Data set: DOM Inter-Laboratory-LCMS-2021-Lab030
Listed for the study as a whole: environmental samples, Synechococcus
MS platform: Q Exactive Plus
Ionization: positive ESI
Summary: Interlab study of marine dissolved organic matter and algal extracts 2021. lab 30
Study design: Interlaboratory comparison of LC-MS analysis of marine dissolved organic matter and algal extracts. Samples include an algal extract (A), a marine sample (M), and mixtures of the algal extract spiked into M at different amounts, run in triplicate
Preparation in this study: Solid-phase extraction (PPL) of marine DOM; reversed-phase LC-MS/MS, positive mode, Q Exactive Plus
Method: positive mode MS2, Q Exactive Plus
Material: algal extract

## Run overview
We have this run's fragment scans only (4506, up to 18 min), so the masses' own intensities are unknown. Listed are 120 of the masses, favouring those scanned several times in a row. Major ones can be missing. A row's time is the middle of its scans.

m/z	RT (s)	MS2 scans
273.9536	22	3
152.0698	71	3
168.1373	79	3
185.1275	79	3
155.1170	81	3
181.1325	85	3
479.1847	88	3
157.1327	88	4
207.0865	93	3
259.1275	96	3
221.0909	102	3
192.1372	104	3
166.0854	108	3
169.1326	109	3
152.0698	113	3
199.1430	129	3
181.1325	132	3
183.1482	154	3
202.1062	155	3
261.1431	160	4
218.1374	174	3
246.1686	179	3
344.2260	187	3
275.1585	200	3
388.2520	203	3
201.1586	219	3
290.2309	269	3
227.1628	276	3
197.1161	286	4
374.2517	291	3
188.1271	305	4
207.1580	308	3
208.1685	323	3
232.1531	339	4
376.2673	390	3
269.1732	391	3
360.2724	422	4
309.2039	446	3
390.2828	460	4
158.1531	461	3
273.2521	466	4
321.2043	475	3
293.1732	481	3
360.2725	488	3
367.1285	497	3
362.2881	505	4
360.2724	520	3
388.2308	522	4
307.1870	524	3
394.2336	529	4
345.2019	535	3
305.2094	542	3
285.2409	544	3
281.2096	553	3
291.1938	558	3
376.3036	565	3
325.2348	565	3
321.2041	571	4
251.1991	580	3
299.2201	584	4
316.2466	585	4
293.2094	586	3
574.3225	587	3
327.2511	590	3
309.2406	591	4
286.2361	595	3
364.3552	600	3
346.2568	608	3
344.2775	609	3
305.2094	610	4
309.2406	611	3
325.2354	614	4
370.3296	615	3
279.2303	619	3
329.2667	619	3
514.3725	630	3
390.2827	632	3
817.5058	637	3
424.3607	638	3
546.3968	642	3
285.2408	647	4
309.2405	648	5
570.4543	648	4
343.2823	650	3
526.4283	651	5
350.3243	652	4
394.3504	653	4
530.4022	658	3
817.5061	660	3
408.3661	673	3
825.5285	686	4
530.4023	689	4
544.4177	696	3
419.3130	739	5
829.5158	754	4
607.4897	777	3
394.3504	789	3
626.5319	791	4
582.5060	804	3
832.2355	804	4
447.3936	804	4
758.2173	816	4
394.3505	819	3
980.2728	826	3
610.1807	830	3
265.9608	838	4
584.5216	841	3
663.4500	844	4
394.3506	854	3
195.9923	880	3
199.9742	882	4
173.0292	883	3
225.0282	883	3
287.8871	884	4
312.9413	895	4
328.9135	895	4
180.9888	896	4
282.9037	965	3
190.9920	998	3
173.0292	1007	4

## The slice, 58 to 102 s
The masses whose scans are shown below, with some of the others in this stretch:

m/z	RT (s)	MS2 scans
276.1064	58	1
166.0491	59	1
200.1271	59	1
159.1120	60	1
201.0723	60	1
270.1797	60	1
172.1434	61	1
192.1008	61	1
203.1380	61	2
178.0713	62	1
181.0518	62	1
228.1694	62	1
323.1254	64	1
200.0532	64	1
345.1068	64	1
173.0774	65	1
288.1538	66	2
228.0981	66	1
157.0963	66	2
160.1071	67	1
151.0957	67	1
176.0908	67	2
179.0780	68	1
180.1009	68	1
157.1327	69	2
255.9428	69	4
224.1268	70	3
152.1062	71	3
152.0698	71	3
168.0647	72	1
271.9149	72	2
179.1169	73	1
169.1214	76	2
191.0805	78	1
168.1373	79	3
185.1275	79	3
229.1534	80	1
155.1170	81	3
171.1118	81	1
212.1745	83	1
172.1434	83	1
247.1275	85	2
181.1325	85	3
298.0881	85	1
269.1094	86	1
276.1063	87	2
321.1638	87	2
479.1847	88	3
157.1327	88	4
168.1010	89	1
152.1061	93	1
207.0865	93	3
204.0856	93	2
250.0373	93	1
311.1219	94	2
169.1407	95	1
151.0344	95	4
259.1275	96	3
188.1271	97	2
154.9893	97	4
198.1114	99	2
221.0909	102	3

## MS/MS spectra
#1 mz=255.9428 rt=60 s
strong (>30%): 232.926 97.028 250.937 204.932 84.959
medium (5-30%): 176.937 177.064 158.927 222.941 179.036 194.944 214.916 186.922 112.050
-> Reads as inorganic or metal-containing ion.

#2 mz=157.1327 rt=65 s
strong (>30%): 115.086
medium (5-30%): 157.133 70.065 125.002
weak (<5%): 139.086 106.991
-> Likely formula C8H16N2O ([M+H]+, ion C8H17N2O+).
Peaks:
  70.065 C4H8N+ (C4H9NO lost)
  115.086 C5H11N2O+ (C3H6 lost)
  157.133 C8H17N2O+ (precursor)

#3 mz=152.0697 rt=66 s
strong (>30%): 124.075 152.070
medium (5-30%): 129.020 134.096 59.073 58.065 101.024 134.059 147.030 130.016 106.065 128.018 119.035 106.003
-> The ion is C8H10NO2+. This scan alone may not settle the call.
Peaks:
  106.065 C7H8N+ (CH2O2 lost)
  124.075 C7H10NO+ (CO lost)
  134.059 C8H8NO+ (H2O lost)
  152.070 C8H10NO2+ (precursor)

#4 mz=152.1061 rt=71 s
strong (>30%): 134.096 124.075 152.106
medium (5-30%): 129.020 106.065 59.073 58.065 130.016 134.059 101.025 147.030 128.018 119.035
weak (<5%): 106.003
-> Likely formula C9H13NO ([M+H]+, ion C9H14NO+).
Peaks:
  58.065 C3H8N+ (C6H6O lost)
  106.065 C7H8N+ (C2H6O lost)
  124.075 C7H10NO+ (C2H4 lost)
  134.096 C9H12N+ (H2O lost)
  152.106 C9H14NO+ (precursor)

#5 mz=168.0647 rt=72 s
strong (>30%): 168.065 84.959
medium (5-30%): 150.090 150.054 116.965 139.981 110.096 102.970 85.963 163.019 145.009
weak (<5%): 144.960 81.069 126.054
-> Likely formula C8H9NO3 ([M+H]+, ion C8H10NO3+).

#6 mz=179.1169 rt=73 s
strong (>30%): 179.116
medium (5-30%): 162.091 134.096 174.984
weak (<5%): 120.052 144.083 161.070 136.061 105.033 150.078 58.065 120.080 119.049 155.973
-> The ion is C10H15N2O+.
Peaks:
  58.065 C3H8N+
  105.033 C7H5O+ (C3H10N2 lost)
  119.049 C8H7O+ (C2H8N2 lost)
  120.080 C8H10N+ (C2H5NO lost)
  134.096 C9H12N+ (CH3NO lost)
  150.078 C8H10N2O+•
  162.091 C10H12NO+ (NH3 lost)
  179.116 C10H15N2O+ (precursor)

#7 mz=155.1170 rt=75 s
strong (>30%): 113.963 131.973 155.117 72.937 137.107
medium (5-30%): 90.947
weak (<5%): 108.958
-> Best ion formula, uncertain: C8H15N2O+. This ion alone may not settle the call. Some main peaks are unassigned, so the spectrum may be mixed.

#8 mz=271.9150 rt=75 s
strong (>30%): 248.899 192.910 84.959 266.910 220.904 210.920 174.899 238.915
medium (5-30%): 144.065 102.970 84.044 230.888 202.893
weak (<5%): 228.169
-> Reads as inorganic or metal-containing ion.

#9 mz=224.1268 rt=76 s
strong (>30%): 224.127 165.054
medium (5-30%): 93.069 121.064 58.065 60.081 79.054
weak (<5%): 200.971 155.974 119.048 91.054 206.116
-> The ion is C12H18NO3+.
Peaks:
  58.065 C3H8N+
  60.081 C3H10N+
  79.054 C6H7+
  91.054 C7H7+
  93.069 C7H9+
  119.048 C8H7O+
  121.064 C8H9O+
  165.054 C9H9O3+ (C3H9N lost)
  206.116 C12H16NO2+ (H2O lost)
  224.127 C12H18NO3+ (precursor)

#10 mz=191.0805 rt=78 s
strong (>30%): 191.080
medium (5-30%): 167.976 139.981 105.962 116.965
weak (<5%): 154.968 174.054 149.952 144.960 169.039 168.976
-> Reads as inorganic or metal-containing ion. This scan alone may not settle the call.

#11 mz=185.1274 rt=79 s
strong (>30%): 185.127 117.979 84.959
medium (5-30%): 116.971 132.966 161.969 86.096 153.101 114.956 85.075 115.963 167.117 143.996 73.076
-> Best ion formula, uncertain: C9H17N2O2+. This ion alone may not settle the call. Some main peaks are unassigned, so the spectrum may be mixed.

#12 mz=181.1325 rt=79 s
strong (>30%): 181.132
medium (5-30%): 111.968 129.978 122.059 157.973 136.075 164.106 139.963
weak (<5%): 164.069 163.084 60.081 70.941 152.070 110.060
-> Best ion formula, uncertain: C10H17N2O+. The call may need more than this one scan.

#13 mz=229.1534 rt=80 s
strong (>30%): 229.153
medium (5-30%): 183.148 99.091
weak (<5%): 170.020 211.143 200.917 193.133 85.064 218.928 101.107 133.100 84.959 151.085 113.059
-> Likely formula C11H20N2O3 ([M+H]+, ion C11H21N2O3+).
Peaks:
  85.064 C5H9O+
  99.091 C5H11N2+
  101.107 C5H13N2+
  113.059 C6H9O2+
  133.100 C10H13+
  151.085 C8H11N2O+
  183.148 C10H19N2O+ (CH2O2 lost)
  193.133 C11H17N2O+ (2 H2O lost)
  211.143 C11H19N2O2+ (H2O lost)
  229.153 C11H21N2O3+ (precursor)

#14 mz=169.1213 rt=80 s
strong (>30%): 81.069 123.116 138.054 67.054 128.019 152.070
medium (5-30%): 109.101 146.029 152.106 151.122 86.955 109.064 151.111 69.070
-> Losses from the precursor: H2O to 151.111, CH2O2 to 123.116, C2H4O2 to 109.101. Fragments with one fitting formula: 151.111 C10H15O+, 123.116 C9H15+, 109.101 C8H13+, 109.064 C7H9O+, 81.069 C6H9+, 69.070 C5H9+, 67.054 C5H7+. No confident formula. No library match.

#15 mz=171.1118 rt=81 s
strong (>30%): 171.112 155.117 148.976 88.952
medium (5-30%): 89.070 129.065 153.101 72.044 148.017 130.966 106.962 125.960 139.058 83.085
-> Likely formula C8H14N2O2 ([M+H]+, ion C8H15N2O2+).

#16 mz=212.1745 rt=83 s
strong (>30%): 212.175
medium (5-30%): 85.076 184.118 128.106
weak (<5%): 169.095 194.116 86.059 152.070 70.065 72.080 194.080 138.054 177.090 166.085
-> Fragments with one fitting formula: 128.106 C7H14NO+, 86.059 C4H8NO+, 85.076 C4H9N2+, 72.080 C4H10N+, 70.065 C4H8N+. No confident formula. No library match.

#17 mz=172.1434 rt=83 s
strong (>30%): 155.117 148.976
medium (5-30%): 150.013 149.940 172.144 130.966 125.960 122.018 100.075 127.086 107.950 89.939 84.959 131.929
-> The ion is C8H18N3O+. Some main peaks are unassigned, so the spectrum may be mixed.

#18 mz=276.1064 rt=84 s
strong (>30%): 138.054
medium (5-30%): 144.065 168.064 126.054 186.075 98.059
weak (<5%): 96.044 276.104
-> The ion is C11H18NO7+. Class: Organooxygen compounds.
Peaks:
  96.044 C5H6NO+
  98.059 C5H8NO+
  126.054 C6H8NO2+
  138.054 C7H8NO2+
  144.065 C6H10NO3+
  168.064 C8H10NO3+
  186.075 C8H12NO4+ (C3H6O3 lost)
  276.104 C11H18NO7+ (precursor)

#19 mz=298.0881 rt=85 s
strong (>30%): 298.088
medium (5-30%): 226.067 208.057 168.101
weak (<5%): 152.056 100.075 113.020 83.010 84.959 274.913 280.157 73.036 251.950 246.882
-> Likely formula C11H17NO7 ([M+Na]+, ion C11H17NNaO7+).
Peaks:
  83.010 C2H4NaO2+
  100.075 C5H10NO+
  113.020 C3H6NaO3+
  168.101 C9H14NO2+
  208.057 C8H11NNaO4+ (C3H6O3 lost)
  226.067 C8H13NNaO5+ (C3H4O2 lost)
  298.088 C11H17NNaO7+ (precursor)

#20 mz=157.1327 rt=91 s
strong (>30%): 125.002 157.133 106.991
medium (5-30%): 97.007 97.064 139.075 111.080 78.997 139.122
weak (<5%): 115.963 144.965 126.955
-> Best ion formula, uncertain: C8H17N2O+. The call may need more than this one scan. Some main peaks are unassigned, so the spectrum may be mixed.

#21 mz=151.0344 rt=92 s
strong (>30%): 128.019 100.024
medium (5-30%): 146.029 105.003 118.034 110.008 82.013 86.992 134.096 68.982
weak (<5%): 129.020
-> Likely magnesium adduct ion: MgC5H7N2O2+.

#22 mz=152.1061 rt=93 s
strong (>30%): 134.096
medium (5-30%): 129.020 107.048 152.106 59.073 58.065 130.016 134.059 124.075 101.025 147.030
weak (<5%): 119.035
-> Likely formula C9H13NO ([M+H]+, ion C9H14NO+).
Peaks:
  58.065 C3H8N+ (C6H6O lost)
  107.048 C7H7O+ (C2H7N lost)
  124.075 C7H10NO+ (C2H4 lost)
  134.096 C9H12N+ (H2O lost)
  152.106 C9H14NO+ (precursor)

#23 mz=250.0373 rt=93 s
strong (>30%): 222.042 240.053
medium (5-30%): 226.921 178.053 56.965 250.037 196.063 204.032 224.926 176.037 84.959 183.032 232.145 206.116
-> Likely calcium adduct ion: CaC10H12NO4+.

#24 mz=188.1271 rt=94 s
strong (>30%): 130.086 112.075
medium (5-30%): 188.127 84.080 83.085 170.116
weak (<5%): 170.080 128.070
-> [M+H]+ of C9H17NO3; best candidate, uncertain: CC(=O)CC(C)NCCCC(=O)O. Class: Carboxylic acids and derivatives.
Chance of each structure for C9H17NO3 [M+H]+:
  CC(=O)CC(C)NCCCC(=O)O, p=0.57
  CC(=O)CC(C)NC(C)(C)C(=O)O, p=0.13
  not listed, p=0.30
Peaks:
  83.085 C6H11+
  84.080 C5H10N+
  112.075 C6H10NO+ (C3H8O2 lost)
  128.070 C6H10NO2+ (C3H8O lost)
  130.086 C6H12NO2+ (C3H6O lost)
  170.116 C9H16NO2+ (H2O lost)
  188.127 C9H18NO3+ (precursor)

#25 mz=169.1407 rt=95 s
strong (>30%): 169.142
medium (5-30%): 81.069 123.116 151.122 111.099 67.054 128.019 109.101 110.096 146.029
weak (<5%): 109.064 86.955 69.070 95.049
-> The ion is C10H18NO+. The selected precursor is its M+1 isotope peak.

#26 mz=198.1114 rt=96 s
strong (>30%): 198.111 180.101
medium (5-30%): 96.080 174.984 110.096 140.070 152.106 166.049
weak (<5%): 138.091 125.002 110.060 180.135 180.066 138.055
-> Likely formula C10H15NO3 ([M+H]+, ion C10H16NO3+).
Peaks:
  96.080 C6H10N+
  110.060 C6H8NO+ (C4H8O2 lost)
  110.096 C7H12N+ (C3H4O3 lost)
  138.055 C7H8NO2+ (C3H8O lost)
  138.091 C8H12NO+ (C2H4O2 lost)
  140.070 C7H10NO2+ (C3H6O lost)
  152.106 C9H14NO+ (CH2O2 lost)
  180.101 C10H14NO2+ (H2O lost)
  198.111 C10H16NO3+ (precursor)

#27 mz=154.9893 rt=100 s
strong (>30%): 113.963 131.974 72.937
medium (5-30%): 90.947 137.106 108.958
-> Reads as inorganic or metal-containing ion.

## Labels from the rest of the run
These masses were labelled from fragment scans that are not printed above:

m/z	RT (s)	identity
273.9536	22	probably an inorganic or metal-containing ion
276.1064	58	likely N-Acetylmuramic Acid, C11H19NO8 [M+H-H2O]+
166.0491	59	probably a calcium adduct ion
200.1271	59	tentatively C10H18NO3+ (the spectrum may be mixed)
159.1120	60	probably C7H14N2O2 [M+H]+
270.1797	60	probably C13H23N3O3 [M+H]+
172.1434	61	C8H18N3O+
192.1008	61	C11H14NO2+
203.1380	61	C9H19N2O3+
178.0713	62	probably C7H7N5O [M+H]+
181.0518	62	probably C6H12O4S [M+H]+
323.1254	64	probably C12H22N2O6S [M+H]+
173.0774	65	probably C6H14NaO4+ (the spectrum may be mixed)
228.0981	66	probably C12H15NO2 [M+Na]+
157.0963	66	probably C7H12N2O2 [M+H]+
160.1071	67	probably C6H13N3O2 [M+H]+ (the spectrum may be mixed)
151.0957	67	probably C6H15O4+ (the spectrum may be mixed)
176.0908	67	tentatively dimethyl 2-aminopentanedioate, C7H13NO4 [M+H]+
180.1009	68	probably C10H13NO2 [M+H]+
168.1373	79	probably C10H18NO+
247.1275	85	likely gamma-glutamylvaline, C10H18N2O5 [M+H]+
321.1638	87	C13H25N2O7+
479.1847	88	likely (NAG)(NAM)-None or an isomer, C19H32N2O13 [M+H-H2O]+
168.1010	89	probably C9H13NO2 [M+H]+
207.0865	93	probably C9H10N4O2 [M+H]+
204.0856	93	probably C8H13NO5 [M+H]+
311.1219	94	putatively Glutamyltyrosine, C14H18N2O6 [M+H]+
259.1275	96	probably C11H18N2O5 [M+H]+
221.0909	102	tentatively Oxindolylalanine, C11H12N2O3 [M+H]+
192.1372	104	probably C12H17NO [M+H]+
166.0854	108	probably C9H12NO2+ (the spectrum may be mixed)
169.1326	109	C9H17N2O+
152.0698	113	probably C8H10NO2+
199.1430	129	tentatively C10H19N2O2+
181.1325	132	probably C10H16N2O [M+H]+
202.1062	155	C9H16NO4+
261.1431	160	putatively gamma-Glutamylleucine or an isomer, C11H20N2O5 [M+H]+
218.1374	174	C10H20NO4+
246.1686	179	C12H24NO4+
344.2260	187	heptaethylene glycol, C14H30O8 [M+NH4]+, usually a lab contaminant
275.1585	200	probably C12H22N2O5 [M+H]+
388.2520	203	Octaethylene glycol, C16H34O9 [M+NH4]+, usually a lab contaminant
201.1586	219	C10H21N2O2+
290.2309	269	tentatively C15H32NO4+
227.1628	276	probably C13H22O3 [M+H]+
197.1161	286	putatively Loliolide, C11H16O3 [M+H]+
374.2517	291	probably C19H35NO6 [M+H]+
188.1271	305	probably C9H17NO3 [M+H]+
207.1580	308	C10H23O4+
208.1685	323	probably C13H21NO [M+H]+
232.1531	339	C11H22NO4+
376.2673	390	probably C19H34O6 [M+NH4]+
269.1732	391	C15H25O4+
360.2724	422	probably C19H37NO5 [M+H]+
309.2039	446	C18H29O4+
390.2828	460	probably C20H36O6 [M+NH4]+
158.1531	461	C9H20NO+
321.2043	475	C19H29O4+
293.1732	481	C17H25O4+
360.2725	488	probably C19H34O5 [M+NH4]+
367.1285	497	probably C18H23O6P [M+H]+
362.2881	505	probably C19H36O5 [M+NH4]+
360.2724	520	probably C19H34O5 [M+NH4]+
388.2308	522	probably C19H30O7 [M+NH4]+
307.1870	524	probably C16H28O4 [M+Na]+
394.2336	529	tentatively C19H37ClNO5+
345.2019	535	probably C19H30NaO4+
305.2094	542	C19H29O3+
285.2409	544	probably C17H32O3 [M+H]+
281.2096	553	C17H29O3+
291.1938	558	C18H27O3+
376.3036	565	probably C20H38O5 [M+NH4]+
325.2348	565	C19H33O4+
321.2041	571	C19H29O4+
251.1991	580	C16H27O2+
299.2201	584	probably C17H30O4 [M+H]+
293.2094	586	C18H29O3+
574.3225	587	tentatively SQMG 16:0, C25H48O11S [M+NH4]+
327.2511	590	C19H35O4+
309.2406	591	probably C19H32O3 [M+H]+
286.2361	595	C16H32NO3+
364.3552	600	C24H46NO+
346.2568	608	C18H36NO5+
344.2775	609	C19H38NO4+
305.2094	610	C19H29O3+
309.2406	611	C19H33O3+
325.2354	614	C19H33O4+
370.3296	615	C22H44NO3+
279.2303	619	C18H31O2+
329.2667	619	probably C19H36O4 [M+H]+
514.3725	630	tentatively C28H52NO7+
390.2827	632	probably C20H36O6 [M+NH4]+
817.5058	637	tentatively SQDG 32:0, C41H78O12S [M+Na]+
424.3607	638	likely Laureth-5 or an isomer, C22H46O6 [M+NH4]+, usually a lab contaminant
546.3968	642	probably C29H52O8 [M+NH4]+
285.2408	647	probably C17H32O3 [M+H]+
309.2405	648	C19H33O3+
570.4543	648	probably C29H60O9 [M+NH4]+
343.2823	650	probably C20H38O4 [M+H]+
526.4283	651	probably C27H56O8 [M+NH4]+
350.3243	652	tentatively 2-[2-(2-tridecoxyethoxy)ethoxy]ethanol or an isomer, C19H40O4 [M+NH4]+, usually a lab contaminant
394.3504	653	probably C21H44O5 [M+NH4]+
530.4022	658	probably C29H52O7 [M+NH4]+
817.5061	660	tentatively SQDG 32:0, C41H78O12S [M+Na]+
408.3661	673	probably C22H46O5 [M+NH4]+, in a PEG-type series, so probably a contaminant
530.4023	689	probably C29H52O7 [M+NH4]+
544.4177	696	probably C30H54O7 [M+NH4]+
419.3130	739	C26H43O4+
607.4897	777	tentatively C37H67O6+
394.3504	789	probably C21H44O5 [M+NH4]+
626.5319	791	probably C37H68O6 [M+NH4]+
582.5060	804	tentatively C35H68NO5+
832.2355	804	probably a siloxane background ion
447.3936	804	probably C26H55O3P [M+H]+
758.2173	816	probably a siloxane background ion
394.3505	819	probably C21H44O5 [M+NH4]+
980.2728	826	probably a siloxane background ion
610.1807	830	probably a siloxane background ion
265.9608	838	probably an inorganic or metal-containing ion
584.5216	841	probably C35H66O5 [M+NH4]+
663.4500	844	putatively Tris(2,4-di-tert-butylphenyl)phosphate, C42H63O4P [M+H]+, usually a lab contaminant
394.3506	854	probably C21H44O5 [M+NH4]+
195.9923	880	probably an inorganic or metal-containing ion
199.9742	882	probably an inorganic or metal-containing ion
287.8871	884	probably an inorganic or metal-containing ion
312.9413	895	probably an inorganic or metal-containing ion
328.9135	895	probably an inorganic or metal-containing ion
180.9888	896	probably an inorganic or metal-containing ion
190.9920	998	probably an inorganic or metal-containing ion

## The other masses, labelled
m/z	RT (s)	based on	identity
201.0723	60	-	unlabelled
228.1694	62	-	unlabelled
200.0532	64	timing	probably [M+Na]+ of the molecule that gives 178.0713 (C7H7N5O)
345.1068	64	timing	probably [M+Na]+ of the molecule that gives 323.1254 (C12H22N2O6S)
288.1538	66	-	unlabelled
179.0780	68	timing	probably [M+Na]+ of the molecule that gives 157.0963 (C7H12N2O2)
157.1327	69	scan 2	probably C8H16N2O [M+H]+
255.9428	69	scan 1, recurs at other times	probably an inorganic or metal-containing ion (perhaps background, or a peak's tail)
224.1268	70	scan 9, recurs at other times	C12H18NO3+ (perhaps background, or a peak's tail)
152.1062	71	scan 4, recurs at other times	probably C9H13NO [M+H]+ (perhaps background, or a peak's tail)
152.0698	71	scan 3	probably C8H10NO2+
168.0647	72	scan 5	probably C8H9NO3 [M+H]+
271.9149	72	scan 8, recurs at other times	probably an inorganic or metal-containing ion (perhaps background, or a peak's tail)
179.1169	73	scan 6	C10H15N2O+
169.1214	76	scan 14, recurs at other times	unlabelled (perhaps background, or a peak's tail)
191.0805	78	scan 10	probably an inorganic or metal-containing ion
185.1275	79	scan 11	tentatively C9H17N2O2+ (the spectrum may be mixed)
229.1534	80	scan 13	probably C11H20N2O3 [M+H]+
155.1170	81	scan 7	tentatively C8H15N2O+ (the spectrum may be mixed)
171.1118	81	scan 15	probably C8H14N2O2 [M+H]+
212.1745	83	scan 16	unlabelled
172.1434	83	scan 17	probably C8H18N3O+ (the spectrum may be mixed)
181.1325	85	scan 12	tentatively C10H17N2O+
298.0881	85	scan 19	probably C11H17NO7 [M+Na]+
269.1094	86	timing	probably [M+Na]+ of the molecule that gives 247.1275 (likely gamma-glutamylvaline)
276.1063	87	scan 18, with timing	probably [M+H]+ of the molecule that gives 298.0881 (C11H17NO7)
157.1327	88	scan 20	tentatively C8H17N2O+ (the spectrum may be mixed)
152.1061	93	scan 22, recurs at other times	probably C9H13NO [M+H]+ (perhaps background, or a peak's tail)
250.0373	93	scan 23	probably a calcium adduct ion
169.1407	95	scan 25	perhaps an isotope peak of C10H18NO+
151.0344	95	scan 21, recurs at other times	probably a magnesium adduct ion (perhaps background, or a peak's tail)
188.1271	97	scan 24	tentatively CC(=O)CC(C)NCCCC(=O)O, C9H17NO3 [M+H]+
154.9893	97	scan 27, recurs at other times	probably an inorganic or metal-containing ion (perhaps background, or a peak's tail)
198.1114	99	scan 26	probably C10H15NO3 [M+H]+
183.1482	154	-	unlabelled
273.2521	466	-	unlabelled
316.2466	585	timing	probably [M+NH4]+ of the molecule that gives 299.2201 (C17H30O4)
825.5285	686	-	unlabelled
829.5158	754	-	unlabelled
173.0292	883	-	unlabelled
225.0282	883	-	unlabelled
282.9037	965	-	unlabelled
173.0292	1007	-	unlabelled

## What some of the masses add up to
- At 62 s, 2 masses probably come from one molecule, C7H7N5O: 178.0713 [M+H]+ and 200.0532 [M+Na]+.
- At 64 s, 2 masses probably come from one molecule, C12H22N2O6S: 323.1254 [M+H]+ and 345.1068 [M+Na]+.
- At 66 s, 2 masses probably come from one molecule, C7H12N2O2: 157.0963 [M+H]+ and 179.0780 [M+Na]+.
- At 85 s, 2 masses probably come from one molecule, likely gamma-glutamylvaline (C10H18N2O5): 247.1275 [M+H]+ and 269.1094 [M+Na]+.
- At 85 s, 2 masses probably come from one molecule, C11H17NO7: 298.0881 [M+Na]+ and 276.1063 [M+H]+.
- At 584 s, 2 masses probably come from one molecule, C17H30O4: 299.2201 [M+H]+ and 316.2466 [M+NH4]+.